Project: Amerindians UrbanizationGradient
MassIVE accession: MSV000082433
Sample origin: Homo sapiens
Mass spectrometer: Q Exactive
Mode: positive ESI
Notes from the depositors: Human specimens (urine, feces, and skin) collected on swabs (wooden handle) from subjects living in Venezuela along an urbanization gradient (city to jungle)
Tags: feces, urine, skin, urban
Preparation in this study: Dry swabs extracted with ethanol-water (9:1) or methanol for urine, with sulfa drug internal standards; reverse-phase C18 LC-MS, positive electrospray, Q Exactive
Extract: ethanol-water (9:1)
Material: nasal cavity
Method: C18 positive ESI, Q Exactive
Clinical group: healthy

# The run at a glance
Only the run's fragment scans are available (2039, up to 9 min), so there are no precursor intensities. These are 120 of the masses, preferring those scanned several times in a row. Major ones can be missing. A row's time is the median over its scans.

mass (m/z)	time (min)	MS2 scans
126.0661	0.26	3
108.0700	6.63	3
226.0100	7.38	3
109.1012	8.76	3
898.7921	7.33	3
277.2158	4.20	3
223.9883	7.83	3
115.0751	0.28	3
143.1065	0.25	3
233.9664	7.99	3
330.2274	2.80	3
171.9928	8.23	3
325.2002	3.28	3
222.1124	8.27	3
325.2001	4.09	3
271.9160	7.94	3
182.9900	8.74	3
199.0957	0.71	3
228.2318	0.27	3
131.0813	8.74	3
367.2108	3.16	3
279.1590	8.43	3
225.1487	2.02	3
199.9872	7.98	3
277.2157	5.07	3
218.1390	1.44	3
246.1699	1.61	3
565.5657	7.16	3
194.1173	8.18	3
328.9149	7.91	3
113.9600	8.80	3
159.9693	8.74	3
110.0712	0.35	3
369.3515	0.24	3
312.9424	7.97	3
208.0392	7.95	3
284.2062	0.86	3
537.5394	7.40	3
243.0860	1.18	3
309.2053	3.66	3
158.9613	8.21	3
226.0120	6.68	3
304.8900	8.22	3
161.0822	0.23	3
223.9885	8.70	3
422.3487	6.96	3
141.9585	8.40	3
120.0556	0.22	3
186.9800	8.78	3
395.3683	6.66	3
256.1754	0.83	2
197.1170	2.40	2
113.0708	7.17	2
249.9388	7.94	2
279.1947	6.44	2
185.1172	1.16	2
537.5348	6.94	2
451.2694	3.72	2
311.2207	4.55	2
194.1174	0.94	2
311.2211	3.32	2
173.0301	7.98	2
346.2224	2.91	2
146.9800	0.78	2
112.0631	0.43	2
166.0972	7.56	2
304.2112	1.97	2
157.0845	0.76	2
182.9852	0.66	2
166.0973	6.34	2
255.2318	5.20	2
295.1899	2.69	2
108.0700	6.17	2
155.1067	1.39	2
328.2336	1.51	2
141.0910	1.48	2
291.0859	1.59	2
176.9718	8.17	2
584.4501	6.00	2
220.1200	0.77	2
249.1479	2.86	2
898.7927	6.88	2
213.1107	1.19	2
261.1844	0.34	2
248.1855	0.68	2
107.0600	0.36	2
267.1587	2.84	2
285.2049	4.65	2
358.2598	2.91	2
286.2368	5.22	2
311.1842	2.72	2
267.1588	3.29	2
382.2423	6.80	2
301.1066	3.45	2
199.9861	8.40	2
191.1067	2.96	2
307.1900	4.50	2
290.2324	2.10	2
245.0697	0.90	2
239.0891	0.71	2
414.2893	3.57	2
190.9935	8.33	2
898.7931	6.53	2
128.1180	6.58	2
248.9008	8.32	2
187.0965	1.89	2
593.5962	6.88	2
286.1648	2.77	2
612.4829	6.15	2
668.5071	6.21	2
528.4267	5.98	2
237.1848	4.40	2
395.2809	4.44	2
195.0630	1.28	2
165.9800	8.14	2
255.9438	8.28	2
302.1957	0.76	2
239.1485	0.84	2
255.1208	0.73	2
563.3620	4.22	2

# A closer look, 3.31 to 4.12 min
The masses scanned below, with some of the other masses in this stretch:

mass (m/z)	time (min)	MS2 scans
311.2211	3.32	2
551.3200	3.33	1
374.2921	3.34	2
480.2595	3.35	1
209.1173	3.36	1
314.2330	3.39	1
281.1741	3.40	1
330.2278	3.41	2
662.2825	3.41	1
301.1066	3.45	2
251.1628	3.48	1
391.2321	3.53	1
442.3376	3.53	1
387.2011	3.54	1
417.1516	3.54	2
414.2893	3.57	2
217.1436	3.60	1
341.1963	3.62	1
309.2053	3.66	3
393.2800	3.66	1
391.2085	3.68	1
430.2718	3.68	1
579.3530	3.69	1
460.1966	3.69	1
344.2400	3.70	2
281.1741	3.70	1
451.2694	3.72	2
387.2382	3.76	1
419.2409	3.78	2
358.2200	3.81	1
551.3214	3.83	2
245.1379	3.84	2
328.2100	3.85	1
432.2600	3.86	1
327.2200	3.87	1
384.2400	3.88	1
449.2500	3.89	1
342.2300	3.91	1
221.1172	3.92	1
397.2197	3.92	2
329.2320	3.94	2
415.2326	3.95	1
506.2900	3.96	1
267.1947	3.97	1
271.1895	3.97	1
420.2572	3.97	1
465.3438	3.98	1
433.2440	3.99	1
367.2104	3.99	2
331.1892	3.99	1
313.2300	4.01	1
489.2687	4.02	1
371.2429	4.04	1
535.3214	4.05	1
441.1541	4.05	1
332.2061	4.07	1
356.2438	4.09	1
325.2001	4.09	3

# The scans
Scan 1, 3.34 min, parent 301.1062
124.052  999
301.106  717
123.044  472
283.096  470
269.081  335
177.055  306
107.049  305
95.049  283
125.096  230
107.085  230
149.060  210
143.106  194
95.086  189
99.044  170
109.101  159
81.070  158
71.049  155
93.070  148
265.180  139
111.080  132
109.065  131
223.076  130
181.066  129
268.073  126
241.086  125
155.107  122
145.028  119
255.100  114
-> Composition C17H17O5+; not identified further. (p = 1.00).
Annotated peaks:
71.049 = C4H7O+
81.070 = C6H9+
93.070 = C7H9+
95.049 = C6H7O+
95.086 = C7H11+
99.044 = C5H7O2+
107.049 = C7H7O+ (C10H10O4 lost)
107.085 = C8H11+ (C9H6O5 lost)
109.065 = C7H9O+ (C10H8O4 lost)
111.080 = C7H11O+ (C10H6O4 lost)
123.044 = C7H7O2+ (C10H10O3 lost)
124.052 = C7H8O2+•
145.028 = C9H5O2+ (C8H12O3 lost)
149.060 = C9H9O2+ (C8H8O3 lost)
177.055 = C10H9O3+ (C7H8O2 lost)
181.066 = C13H9O+ (C4H8O4 lost)
223.076 = C15H11O2+ (C2H6O3 lost)
241.086 = C15H13O3+ (C2H4O2 lost)
255.100 = C16H15O3+ (CH2O2 lost)
268.073 = C16H12O4+•
269.081 = C16H13O4+ (CH4O lost)
283.096 = C17H15O4+ (H2O lost)
301.106 = C17H17O5+ (precursor)

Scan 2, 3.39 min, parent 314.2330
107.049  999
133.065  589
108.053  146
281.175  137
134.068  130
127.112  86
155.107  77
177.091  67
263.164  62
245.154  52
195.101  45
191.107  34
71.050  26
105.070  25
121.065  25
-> Ion formula probably C17H32NO4+. (p = 0.80).
Annotated peaks:
107.049 = C7H7O+
127.112 = C8H15O+ (C9H17NO3 lost)
133.065 = C9H9O+
155.107 = C9H15O2+ (C8H17NO2 lost)

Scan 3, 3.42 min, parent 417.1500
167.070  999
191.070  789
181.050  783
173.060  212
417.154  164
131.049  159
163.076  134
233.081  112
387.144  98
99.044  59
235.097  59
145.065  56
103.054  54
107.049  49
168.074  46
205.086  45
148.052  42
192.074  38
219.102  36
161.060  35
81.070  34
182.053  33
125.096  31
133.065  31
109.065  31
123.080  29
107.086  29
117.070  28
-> Fragments with one fitting formula: 103.054 C8H7+, 99.044 C5H7O2+.

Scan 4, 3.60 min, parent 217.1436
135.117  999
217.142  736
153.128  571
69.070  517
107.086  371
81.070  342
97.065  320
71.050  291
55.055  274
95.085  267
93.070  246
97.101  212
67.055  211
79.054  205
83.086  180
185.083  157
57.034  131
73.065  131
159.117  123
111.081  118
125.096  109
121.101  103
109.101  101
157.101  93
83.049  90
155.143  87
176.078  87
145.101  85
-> Likely Undecanedioic acid, O=C(O)CCCCCCCCCC(=O)O (C11H20O4, [M+H]+). (p = 0.86).
Annotated peaks:
55.055 = C4H7+ (C7H14O4 lost)
57.034 = C3H5O+ (C8H16O3 lost)
67.055 = C5H7+ (C6H14O4 lost)
69.070 = C5H9+ (C6H12O4 lost)
71.050 = C4H7O+ (C7H14O3 lost)
73.065 = C4H9O+ (C7H12O3 lost)
79.054 = C6H7+
81.070 = C6H9+ (C5H12O4 lost)
83.049 = C5H7O+ (C6H14O3 lost)
83.086 = C6H11+ (C5H10O4 lost)
93.070 = C7H9+
95.085 = C7H11+ (C4H10O4 lost)
97.065 = C6H9O+ (C5H12O3 lost)
97.101 = C7H13+ (C4H8O4 lost)
107.086 = C8H11+
109.101 = C8H13+ (C3H8O4 lost)
111.081 = C7H11O+ (C4H10O3 lost)
135.117 = C10H15+
145.101 = C11H13+
153.128 = C10H17O+ (CH2O2 + H2O lost)
155.143 = C10H19O+ (CH2O3 lost)
217.142 = C11H21O4+ (precursor)
Ranked candidates for C11H20O4 [M+H]+:
Undecanedioic acid, O=C(O)CCCCCCCCCC(=O)O, p=0.86
other, p=0.14

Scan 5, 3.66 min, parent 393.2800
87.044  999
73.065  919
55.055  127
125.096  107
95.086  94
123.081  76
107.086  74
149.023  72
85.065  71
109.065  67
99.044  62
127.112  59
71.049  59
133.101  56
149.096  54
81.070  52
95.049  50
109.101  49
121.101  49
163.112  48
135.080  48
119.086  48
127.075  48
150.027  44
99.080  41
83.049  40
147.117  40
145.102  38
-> Tentative formulas, best first: C27H37O2+, score 0.48. Fragments with one fitting formula: 149.096 C10H13O+, 109.065 C7H9O+, 107.086 C8H11+, 99.044 C5H7O2+, 95.086 C7H11+, 87.044 C4H7O2+, 85.065 C5H9O+, 81.070 C6H9+, 73.065 C4H9O+, 71.049 C4H7O+, 55.055 C4H7+.

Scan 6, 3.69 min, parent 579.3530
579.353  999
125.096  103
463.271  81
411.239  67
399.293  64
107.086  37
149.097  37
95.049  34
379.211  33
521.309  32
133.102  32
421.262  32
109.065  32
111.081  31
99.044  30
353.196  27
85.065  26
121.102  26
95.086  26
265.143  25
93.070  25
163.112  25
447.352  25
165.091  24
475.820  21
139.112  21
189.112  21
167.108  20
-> Ion formula probably C32H51O9+. (p = 0.65).
Annotated peaks:
85.065 = C5H9O+
93.070 = C7H9+
95.049 = C6H7O+
95.086 = C7H11+
99.044 = C5H7O2+
107.086 = C8H11+
109.065 = C7H9O+
111.081 = C7H11O+
139.112 = C9H15O+
149.097 = C10H13O+
163.112 = C11H15O+
165.091 = C10H13O2+
189.112 = C9H17O4+
265.143 = C15H21O4+
353.196 = C19H29O6+
379.211 = C21H31O6+
411.239 = C22H35O7+ (C10H16O2 lost)
463.271 = C26H39O7+ (C6H12O2 lost)
521.309 = C29H45O8+ (C3H6O lost)
579.353 = C32H51O9+ (precursor)

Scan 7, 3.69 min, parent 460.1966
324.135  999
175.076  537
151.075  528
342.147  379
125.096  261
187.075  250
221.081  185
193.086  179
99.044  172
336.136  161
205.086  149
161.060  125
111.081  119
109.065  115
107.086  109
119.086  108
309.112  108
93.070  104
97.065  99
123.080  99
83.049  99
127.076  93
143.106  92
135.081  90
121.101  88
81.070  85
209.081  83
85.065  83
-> Likely formula C24H26O8 ([M+NH4]+, ion C24H30NO8+). (p = 0.78).
Annotated peaks:
81.070 = C6H9+
83.049 = C5H7O+
85.065 = C5H9O+
93.070 = C7H9+
97.065 = C6H9O+
99.044 = C5H7O2+
107.086 = C8H11+
109.065 = C7H9O+
111.081 = C7H11O+
119.086 = C9H11+
127.076 = C7H11O2+
143.106 = C8H15O2+
151.075 = C9H11O2+
161.060 = C10H9O2+
175.076 = C11H11O2+
187.075 = C12H11O2+
193.086 = C11H13O3+
205.086 = C12H13O3+
209.081 = C11H13O4+
221.081 = C12H13O4+
309.112 = C19H17O4+ (C5H13NO4 lost)
324.135 = C20H20O4+•
336.136 = C21H20O4+•
342.147 = C20H22O5+•

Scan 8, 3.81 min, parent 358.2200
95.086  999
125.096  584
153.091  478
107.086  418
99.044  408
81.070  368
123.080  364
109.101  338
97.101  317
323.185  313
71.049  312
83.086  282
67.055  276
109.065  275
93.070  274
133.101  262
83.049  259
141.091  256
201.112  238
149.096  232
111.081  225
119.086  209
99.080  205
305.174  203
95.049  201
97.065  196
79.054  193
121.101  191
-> Likely formula C18H28O6 ([M+NH4]+, ion C18H32NO6+). (p = 0.96).
Annotated peaks:
67.055 = C5H7+
71.049 = C4H7O+
79.054 = C6H7+
81.070 = C6H9+
83.049 = C5H7O+
83.086 = C6H11+
93.070 = C7H9+
95.049 = C6H7O+
95.086 = C7H11+
97.065 = C6H9O+
97.101 = C7H13+
99.044 = C5H7O2+
99.080 = C6H11O+
107.086 = C8H11+
109.065 = C7H9O+
109.101 = C8H13+
111.081 = C7H11O+
119.086 = C9H11+
141.091 = C8H13O2+
149.096 = C10H13O+
153.091 = C9H13O2+
201.112 = C10H17O4+ (C8H15NO2 lost)
305.174 = C18H25O4+ (2 H2O + NH3 lost)
323.185 = C18H27O5+ (H2O + NH3 lost)

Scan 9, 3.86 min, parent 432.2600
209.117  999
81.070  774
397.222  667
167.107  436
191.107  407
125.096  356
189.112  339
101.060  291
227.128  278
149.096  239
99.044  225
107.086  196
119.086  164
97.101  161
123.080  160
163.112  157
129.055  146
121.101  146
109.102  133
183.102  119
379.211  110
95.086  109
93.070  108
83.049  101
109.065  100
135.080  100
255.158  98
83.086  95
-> Likely formula C21H34O8 ([M+NH4]+, ion C21H38NO8+). (p = 0.99).
Annotated peaks:
81.070 = C6H9+
83.049 = C5H7O+
83.086 = C6H11+
93.070 = C7H9+
95.086 = C7H11+
97.101 = C7H13+
99.044 = C5H7O2+
101.060 = C5H9O2+
107.086 = C8H11+
109.065 = C7H9O+
109.102 = C8H13+
119.086 = C9H11+
129.055 = C6H9O3+
149.096 = C10H13O+
163.112 = C11H15O+
167.107 = C10H15O2+
183.102 = C10H15O3+
189.112 = C9H17O4+
191.107 = C12H15O2+
209.117 = C12H17O3+
227.128 = C12H19O4+
255.158 = C14H23O4+ (C7H15NO4 lost)
379.211 = C21H31O6+ (2 H2O + NH3 lost)
397.222 = C21H33O7+ (H2O + NH3 lost)

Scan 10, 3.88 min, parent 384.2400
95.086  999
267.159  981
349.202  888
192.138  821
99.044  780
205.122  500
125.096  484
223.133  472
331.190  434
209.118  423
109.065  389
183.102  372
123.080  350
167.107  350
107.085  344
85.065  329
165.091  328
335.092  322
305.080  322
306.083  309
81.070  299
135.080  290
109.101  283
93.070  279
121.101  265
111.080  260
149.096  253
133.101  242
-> Composition C20H34NO6+; not identified further. (p = 0.98).
Annotated peaks:
81.070 = C6H9+
85.065 = C5H9O+
93.070 = C7H9+
95.086 = C7H11+
99.044 = C5H7O2+
107.085 = C8H11+
109.065 = C7H9O+
109.101 = C8H13+
111.080 = C7H11O+
149.096 = C10H13O+
165.091 = C10H13O2+
167.107 = C10H15O2+
183.102 = C10H15O3+
192.138 = C12H18NO+ (C8H16O5 lost)
205.122 = C13H17O2+ (C7H17NO4 lost)
209.118 = C12H17O3+ (C8H17NO3 lost)
223.133 = C13H19O3+ (C7H15NO3 lost)
267.159 = C15H23O4+ (C5H11NO2 lost)
331.190 = C20H27O4+ (2 H2O + NH3 lost)
349.202 = C20H29O5+ (H2O + NH3 lost)

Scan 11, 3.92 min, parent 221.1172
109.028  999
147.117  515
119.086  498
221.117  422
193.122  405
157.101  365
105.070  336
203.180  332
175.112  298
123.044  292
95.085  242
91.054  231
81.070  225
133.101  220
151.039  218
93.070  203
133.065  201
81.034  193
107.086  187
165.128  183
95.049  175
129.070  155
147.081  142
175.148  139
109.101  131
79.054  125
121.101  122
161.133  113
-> Composition C13H17O3+; not identified further. (p = 1.00).
Annotated peaks:
79.054 = C6H7+ (C7H10O3 lost)
81.034 = C5H5O+ (C8H12O2 lost)
81.070 = C6H9+ (C7H8O3 lost)
91.054 = C7H7+ (C6H10O3 lost)
93.070 = C7H9+ (C6H8O3 lost)
95.049 = C6H7O+ (C7H10O2 lost)
95.085 = C7H11+ (C6H6O3 lost)
105.070 = C8H9+ (C5H8O3 lost)
107.086 = C8H11+ (C5H6O3 lost)
109.028 = C6H5O2+ (C7H12O lost)
109.101 = C8H13+ (C5H4O3 lost)
119.086 = C9H11+ (C4H6O3 lost)
123.044 = C7H7O2+ (C6H10O lost)
129.070 = C10H9+ (C3H8O3 lost)
133.065 = C9H9O+ (C4H8O2 lost)
147.081 = C10H11O+ (C3H6O2 lost)
147.117 = C11H15+ (C2H2O3 lost)
151.039 = C8H7O3+ (C5H10 lost)
157.101 = C12H13+ (CH2O2 + H2O lost)
165.128 = C11H17O+ (C2O2 lost)
175.112 = C12H15O+ (CH2O2 lost)
193.122 = C12H17O2+ (CO lost)
221.117 = C13H17O3+ (precursor)

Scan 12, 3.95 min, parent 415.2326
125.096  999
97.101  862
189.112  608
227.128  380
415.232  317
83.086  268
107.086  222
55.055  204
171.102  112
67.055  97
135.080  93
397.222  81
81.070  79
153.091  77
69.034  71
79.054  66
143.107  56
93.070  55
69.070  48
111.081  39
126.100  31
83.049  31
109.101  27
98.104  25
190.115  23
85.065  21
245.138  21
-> Composition C21H35O8+; not identified further. (p = 0.94).
Annotated peaks:
55.055 = C4H7+
67.055 = C5H7+
69.034 = C4H5O+
69.070 = C5H9+
79.054 = C6H7+
81.070 = C6H9+
83.086 = C6H11+
93.070 = C7H9+
97.101 = C7H13+
107.086 = C8H11+
143.107 = C8H15O2+
153.091 = C9H13O2+
171.102 = C9H15O3+
189.112 = C9H17O4+
227.128 = C12H19O4+ (C9H16O4 lost)
397.222 = C21H33O7+ (H2O lost)
415.232 = C21H35O8+ (precursor)

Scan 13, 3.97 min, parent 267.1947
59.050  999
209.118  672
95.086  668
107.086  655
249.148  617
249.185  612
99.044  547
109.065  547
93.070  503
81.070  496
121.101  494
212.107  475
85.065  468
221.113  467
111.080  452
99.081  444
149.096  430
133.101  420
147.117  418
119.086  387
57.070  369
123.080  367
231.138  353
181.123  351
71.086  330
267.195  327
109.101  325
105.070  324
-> Likely formula C16H26O3 ([M+H]+, ion C16H27O3+). (p = 0.81).
Annotated peaks:
57.070 = C4H9+
59.050 = C3H7O+
71.086 = C5H11+ (C11H16O3 lost)
81.070 = C6H9+ (C10H18O3 lost)
85.065 = C5H9O+ (C11H18O2 lost)
93.070 = C7H9+ (C9H18O3 lost)
95.086 = C7H11+ (C9H16O3 lost)
99.044 = C5H7O2+ (C11H20O lost)
99.081 = C6H11O+ (C10H16O2 lost)
105.070 = C8H9+ (C8H18O3 lost)
107.086 = C8H11+ (C8H16O3 lost)
109.065 = C7H9O+ (C9H18O2 lost)
109.101 = C8H13+ (C8H14O3 lost)
111.080 = C7H11O+ (C9H16O2 lost)
119.086 = C9H11+ (C7H16O3 lost)
147.117 = C11H15+ (C5H12O3 lost)
149.096 = C10H13O+ (C6H14O2 lost)
181.123 = C11H17O2+ (C5H10O lost)
209.118 = C12H17O3+ (C4H10 lost)
249.185 = C16H25O2+ (H2O lost)
267.195 = C16H27O3+ (precursor)

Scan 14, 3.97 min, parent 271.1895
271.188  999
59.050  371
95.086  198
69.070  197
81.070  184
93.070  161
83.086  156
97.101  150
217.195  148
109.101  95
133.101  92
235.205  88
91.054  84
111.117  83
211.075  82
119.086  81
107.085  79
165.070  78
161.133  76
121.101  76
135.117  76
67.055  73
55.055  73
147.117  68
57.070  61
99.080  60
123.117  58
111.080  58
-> Level 3: related to the [M+H]+ ion of Nephrosteranic acid, CCCCCCCCCCCC1OC(=O)C(C)C1C(=O)O, with -C2H4 (-28.0313 Da). So [M+H]+ of C15H26O4. Treat the relationship as a lead only.
Annotated peaks:
55.055 = C4H7+
57.070 = C4H9+
67.055 = C5H7+
69.070 = C5H9+
81.070 = C6H9+ (C9H18O4 lost)
83.086 = C6H11+ (C9H16O4 lost)
91.054 = C7H7+
93.070 = C7H9+ (C8H18O4 lost)
95.086 = C7H11+ (C8H16O4 lost)
97.101 = C7H13+ (C8H14O4 lost)
107.085 = C8H11+ (C7H16O4 lost)
109.101 = C8H13+ (C7H14O4 lost)
111.080 = C7H11O+ (C8H16O3 lost)
119.086 = C9H11+
123.117 = C9H15+ (C6H12O4 lost)
135.117 = C10H15+ (C5H12O4 lost)
147.117 = C11H15+
161.133 = C12H17+
271.188 = C15H27O4+ (precursor)

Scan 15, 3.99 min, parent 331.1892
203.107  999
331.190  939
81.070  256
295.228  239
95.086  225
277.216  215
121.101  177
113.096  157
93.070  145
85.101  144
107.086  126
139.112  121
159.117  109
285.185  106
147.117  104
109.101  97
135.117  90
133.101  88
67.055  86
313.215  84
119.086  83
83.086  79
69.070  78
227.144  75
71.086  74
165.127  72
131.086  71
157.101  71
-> Composition C20H27O4+; not identified further. (p = 0.99).
Annotated peaks:
67.055 = C5H7+
69.070 = C5H9+
71.086 = C5H11+
81.070 = C6H9+
83.086 = C6H11+
85.101 = C6H13+
93.070 = C7H9+
95.086 = C7H11+
107.086 = C8H11+
109.101 = C8H13+
113.096 = C7H13O+
119.086 = C9H11+
131.086 = C10H11+
135.117 = C10H15+ (C10H12O4 lost)
139.112 = C9H15O+ (C11H12O3 lost)
147.117 = C11H15+ (C9H12O4 lost)
157.101 = C12H13+ (C8H14O4 lost)
159.117 = C12H15+ (C8H12O4 lost)
165.127 = C11H17O+ (C9H10O3 lost)
203.107 = C13H15O2+ (C7H12O2 lost)
227.144 = C16H19O+ (C4H8O3 lost)
285.185 = C19H25O2+ (CH2O2 lost)
331.190 = C20H27O4+ (precursor)

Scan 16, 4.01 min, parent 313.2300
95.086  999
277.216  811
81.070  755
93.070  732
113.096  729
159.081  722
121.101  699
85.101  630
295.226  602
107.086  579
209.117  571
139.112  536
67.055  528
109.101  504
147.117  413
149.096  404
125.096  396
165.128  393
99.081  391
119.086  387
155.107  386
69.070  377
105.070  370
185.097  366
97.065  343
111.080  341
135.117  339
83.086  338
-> Fragments with one fitting formula: 165.128 C11H17O+, 135.117 C10H15+, 109.101 C8H13+, 107.086 C8H11+, 105.070 C8H9+, 99.081 C6H11O+, 97.065 C6H9O+, 95.086 C7H11+, 93.070 C7H9+, 85.101 C6H13+, 83.086 C6H11+, 81.070 C6H9+, 69.070 C5H9+, 67.055 C5H7+.

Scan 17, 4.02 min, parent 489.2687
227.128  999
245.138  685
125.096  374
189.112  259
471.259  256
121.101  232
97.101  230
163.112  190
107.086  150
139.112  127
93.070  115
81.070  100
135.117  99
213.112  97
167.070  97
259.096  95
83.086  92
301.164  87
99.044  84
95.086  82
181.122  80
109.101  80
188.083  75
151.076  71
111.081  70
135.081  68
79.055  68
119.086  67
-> Composition C24H41O10+; not identified further. (p = 0.98).
Annotated peaks:
79.055 = C6H7+
81.070 = C6H9+
83.086 = C6H11+
93.070 = C7H9+
95.086 = C7H11+
97.101 = C7H13+
99.044 = C5H7O2+
107.086 = C8H11+
109.101 = C8H13+
111.081 = C7H11O+
119.086 = C9H11+
135.117 = C10H15+
139.112 = C9H15O+
151.076 = C9H11O2+
163.112 = C11H15O+
167.070 = C9H11O3+
181.122 = C11H17O2+
189.112 = C9H17O4+
213.112 = C11H17O4+
227.128 = C12H19O4+
245.138 = C12H21O5+
259.096 = C15H15O4+
301.164 = C15H25O6+ (C9H16O4 lost)
471.259 = C24H39O9+ (H2O lost)

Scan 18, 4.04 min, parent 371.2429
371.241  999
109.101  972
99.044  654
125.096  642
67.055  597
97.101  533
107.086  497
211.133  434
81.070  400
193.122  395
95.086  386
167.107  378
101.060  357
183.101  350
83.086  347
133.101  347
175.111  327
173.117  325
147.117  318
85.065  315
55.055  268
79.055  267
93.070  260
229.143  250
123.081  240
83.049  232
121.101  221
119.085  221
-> Composition C20H35O6+; not identified further. Another ion of the same compound would help confirm this. (p = 0.94).
Annotated peaks:
55.055 = C4H7+
67.055 = C5H7+
79.055 = C6H7+
81.070 = C6H9+
83.049 = C5H7O+
83.086 = C6H11+
85.065 = C5H9O+
93.070 = C7H9+
95.086 = C7H11+
97.101 = C7H13+
99.044 = C5H7O2+
101.060 = C5H9O2+
107.086 = C8H11+
109.101 = C8H13+
119.085 = C9H11+
147.117 = C11H15+
167.107 = C10H15O2+
173.117 = C9H17O3+ (C11H18O3 lost)
175.111 = C12H15O+
183.101 = C10H15O3+ (C10H20O3 lost)
193.122 = C12H17O2+ (C8H18O4 lost)
211.133 = C12H19O3+ (C8H16O3 lost)
229.143 = C12H21O4+ (C8H14O2 lost)
371.241 = C20H35O6+ (precursor)

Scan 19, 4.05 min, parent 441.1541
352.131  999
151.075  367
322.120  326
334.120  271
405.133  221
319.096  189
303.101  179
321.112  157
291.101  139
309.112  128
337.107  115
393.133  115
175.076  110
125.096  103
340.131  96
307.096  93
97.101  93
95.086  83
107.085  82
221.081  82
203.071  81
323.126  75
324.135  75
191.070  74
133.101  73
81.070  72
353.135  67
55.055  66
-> Ion formula probably C24H25O8+. (p = 0.56).
Annotated peaks:
55.055 = C4H7+
81.070 = C6H9+
95.086 = C7H11+
97.101 = C7H13+
107.085 = C8H11+
151.075 = C9H11O2+
175.076 = C11H11O2+
191.070 = C11H11O3+
203.071 = C12H11O3+
221.081 = C12H13O4+
291.101 = C19H15O3+ (C5H10O5 lost)
303.101 = C20H15O3+ (C4H10O5 lost)
307.096 = C19H15O4+ (C5H10O4 lost)
309.112 = C19H17O4+ (C5H8O4 lost)
319.096 = C20H15O4+ (C4H10O4 lost)
321.112 = C20H17O4+ (C4H8O4 lost)
322.120 = C20H18O4+•
334.120 = C21H18O4+•
337.107 = C20H17O5+ (C4H8O3 lost)
352.131 = C21H20O5+•
393.133 = C23H21O6+ (CH4O2 lost)
405.133 = C24H21O6+ (2 H2O lost)

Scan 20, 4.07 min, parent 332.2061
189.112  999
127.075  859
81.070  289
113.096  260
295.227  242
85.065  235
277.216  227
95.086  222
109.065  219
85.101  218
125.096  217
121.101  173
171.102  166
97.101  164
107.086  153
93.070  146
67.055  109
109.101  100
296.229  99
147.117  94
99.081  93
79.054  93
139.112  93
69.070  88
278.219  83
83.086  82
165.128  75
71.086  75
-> Likely formula C16H26O6 ([M+NH4]+, ion C16H30NO6+). (p = 0.93).
Annotated peaks:
67.055 = C5H7+
69.070 = C5H9+
71.086 = C5H11+
79.054 = C6H7+
81.070 = C6H9+
83.086 = C6H11+
85.065 = C5H9O+
85.101 = C6H13+
93.070 = C7H9+
95.086 = C7H11+
97.101 = C7H13+
99.081 = C6H11O+
107.086 = C8H11+
109.065 = C7H9O+
109.101 = C8H13+
113.096 = C7H13O+
127.075 = C7H11O2+
139.112 = C9H15O+ (C7H15NO5 lost)
147.117 = C11H15+
165.128 = C11H17O+ (C5H13NO5 lost)
171.102 = C9H15O3+ (C7H15NO3 lost)
189.112 = C9H17O4+ (C7H13NO2 lost)

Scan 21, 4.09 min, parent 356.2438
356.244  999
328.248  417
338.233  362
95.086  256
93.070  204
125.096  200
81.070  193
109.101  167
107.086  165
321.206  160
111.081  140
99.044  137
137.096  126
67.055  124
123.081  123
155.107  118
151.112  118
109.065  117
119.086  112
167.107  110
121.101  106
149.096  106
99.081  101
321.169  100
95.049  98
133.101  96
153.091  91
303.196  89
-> Composition C19H34NO5+; not identified further. (p = 0.93).
Annotated peaks:
67.055 = C5H7+
81.070 = C6H9+
93.070 = C7H9+
95.049 = C6H7O+
95.086 = C7H11+
99.044 = C5H7O2+
99.081 = C6H11O+
107.086 = C8H11+
109.065 = C7H9O+
109.101 = C8H13+
111.081 = C7H11O+
119.086 = C9H11+
137.096 = C9H13O+
149.096 = C10H13O+
151.112 = C10H15O+
153.091 = C9H13O2+
155.107 = C9H15O2+
167.107 = C10H15O2+ (C9H19NO3 lost)
303.196 = C19H27O3+ (2 H2O + NH3 lost)
321.206 = C19H29O4+ (H2O + NH3 lost)
328.248 = C18H34NO4+ (CO lost)
338.233 = C19H32NO4+ (H2O lost)
356.244 = C19H34NO5+ (precursor)

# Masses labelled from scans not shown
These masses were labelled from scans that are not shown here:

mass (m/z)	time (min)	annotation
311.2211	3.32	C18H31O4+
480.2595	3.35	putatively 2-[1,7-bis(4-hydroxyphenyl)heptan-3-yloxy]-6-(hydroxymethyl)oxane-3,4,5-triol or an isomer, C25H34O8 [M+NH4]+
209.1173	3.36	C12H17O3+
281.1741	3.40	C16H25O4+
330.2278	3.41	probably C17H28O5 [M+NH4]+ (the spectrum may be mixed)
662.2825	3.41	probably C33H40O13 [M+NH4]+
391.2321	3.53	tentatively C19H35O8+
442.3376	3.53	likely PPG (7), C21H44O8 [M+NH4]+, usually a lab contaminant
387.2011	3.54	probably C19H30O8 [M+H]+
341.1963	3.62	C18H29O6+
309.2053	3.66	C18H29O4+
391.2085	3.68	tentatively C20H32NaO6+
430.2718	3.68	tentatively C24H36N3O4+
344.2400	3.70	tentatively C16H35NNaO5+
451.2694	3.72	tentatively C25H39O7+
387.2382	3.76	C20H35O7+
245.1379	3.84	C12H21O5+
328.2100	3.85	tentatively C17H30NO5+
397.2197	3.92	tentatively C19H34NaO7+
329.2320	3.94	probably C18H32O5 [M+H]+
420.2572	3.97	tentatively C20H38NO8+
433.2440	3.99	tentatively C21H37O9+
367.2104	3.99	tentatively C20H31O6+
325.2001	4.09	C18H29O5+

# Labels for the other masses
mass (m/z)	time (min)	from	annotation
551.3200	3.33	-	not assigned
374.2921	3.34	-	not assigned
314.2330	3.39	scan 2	tentatively C17H32NO4+
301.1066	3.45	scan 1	C17H17O5+
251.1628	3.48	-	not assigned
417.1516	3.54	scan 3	not assigned
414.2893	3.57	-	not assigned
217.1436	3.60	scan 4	likely Undecanedioic acid, C11H20O4 [M+H]+
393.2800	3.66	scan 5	not assigned
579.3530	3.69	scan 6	tentatively C32H51O9+
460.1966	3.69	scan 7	probably C24H26O8 [M+NH4]+
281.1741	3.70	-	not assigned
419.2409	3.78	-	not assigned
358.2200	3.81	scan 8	probably C18H28O6 [M+NH4]+
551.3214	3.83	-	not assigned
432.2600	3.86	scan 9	probably C21H34O8 [M+NH4]+
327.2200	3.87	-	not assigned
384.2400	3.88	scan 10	C20H34NO6+
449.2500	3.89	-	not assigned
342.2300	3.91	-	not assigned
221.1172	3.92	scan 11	C13H17O3+
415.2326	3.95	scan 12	C21H35O8+
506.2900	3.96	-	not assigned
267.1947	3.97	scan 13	probably C16H26O3 [M+H]+
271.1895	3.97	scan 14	probably C15H26O4 [M+H]+
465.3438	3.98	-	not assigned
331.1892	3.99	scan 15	C20H27O4+
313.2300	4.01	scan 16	not assigned
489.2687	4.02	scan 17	C24H41O10+
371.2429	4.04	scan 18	probably C20H35O6+
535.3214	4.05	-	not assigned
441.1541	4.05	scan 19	tentatively C24H25O8+
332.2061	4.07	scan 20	probably C16H26O6 [M+NH4]+
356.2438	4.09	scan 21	C19H34NO5+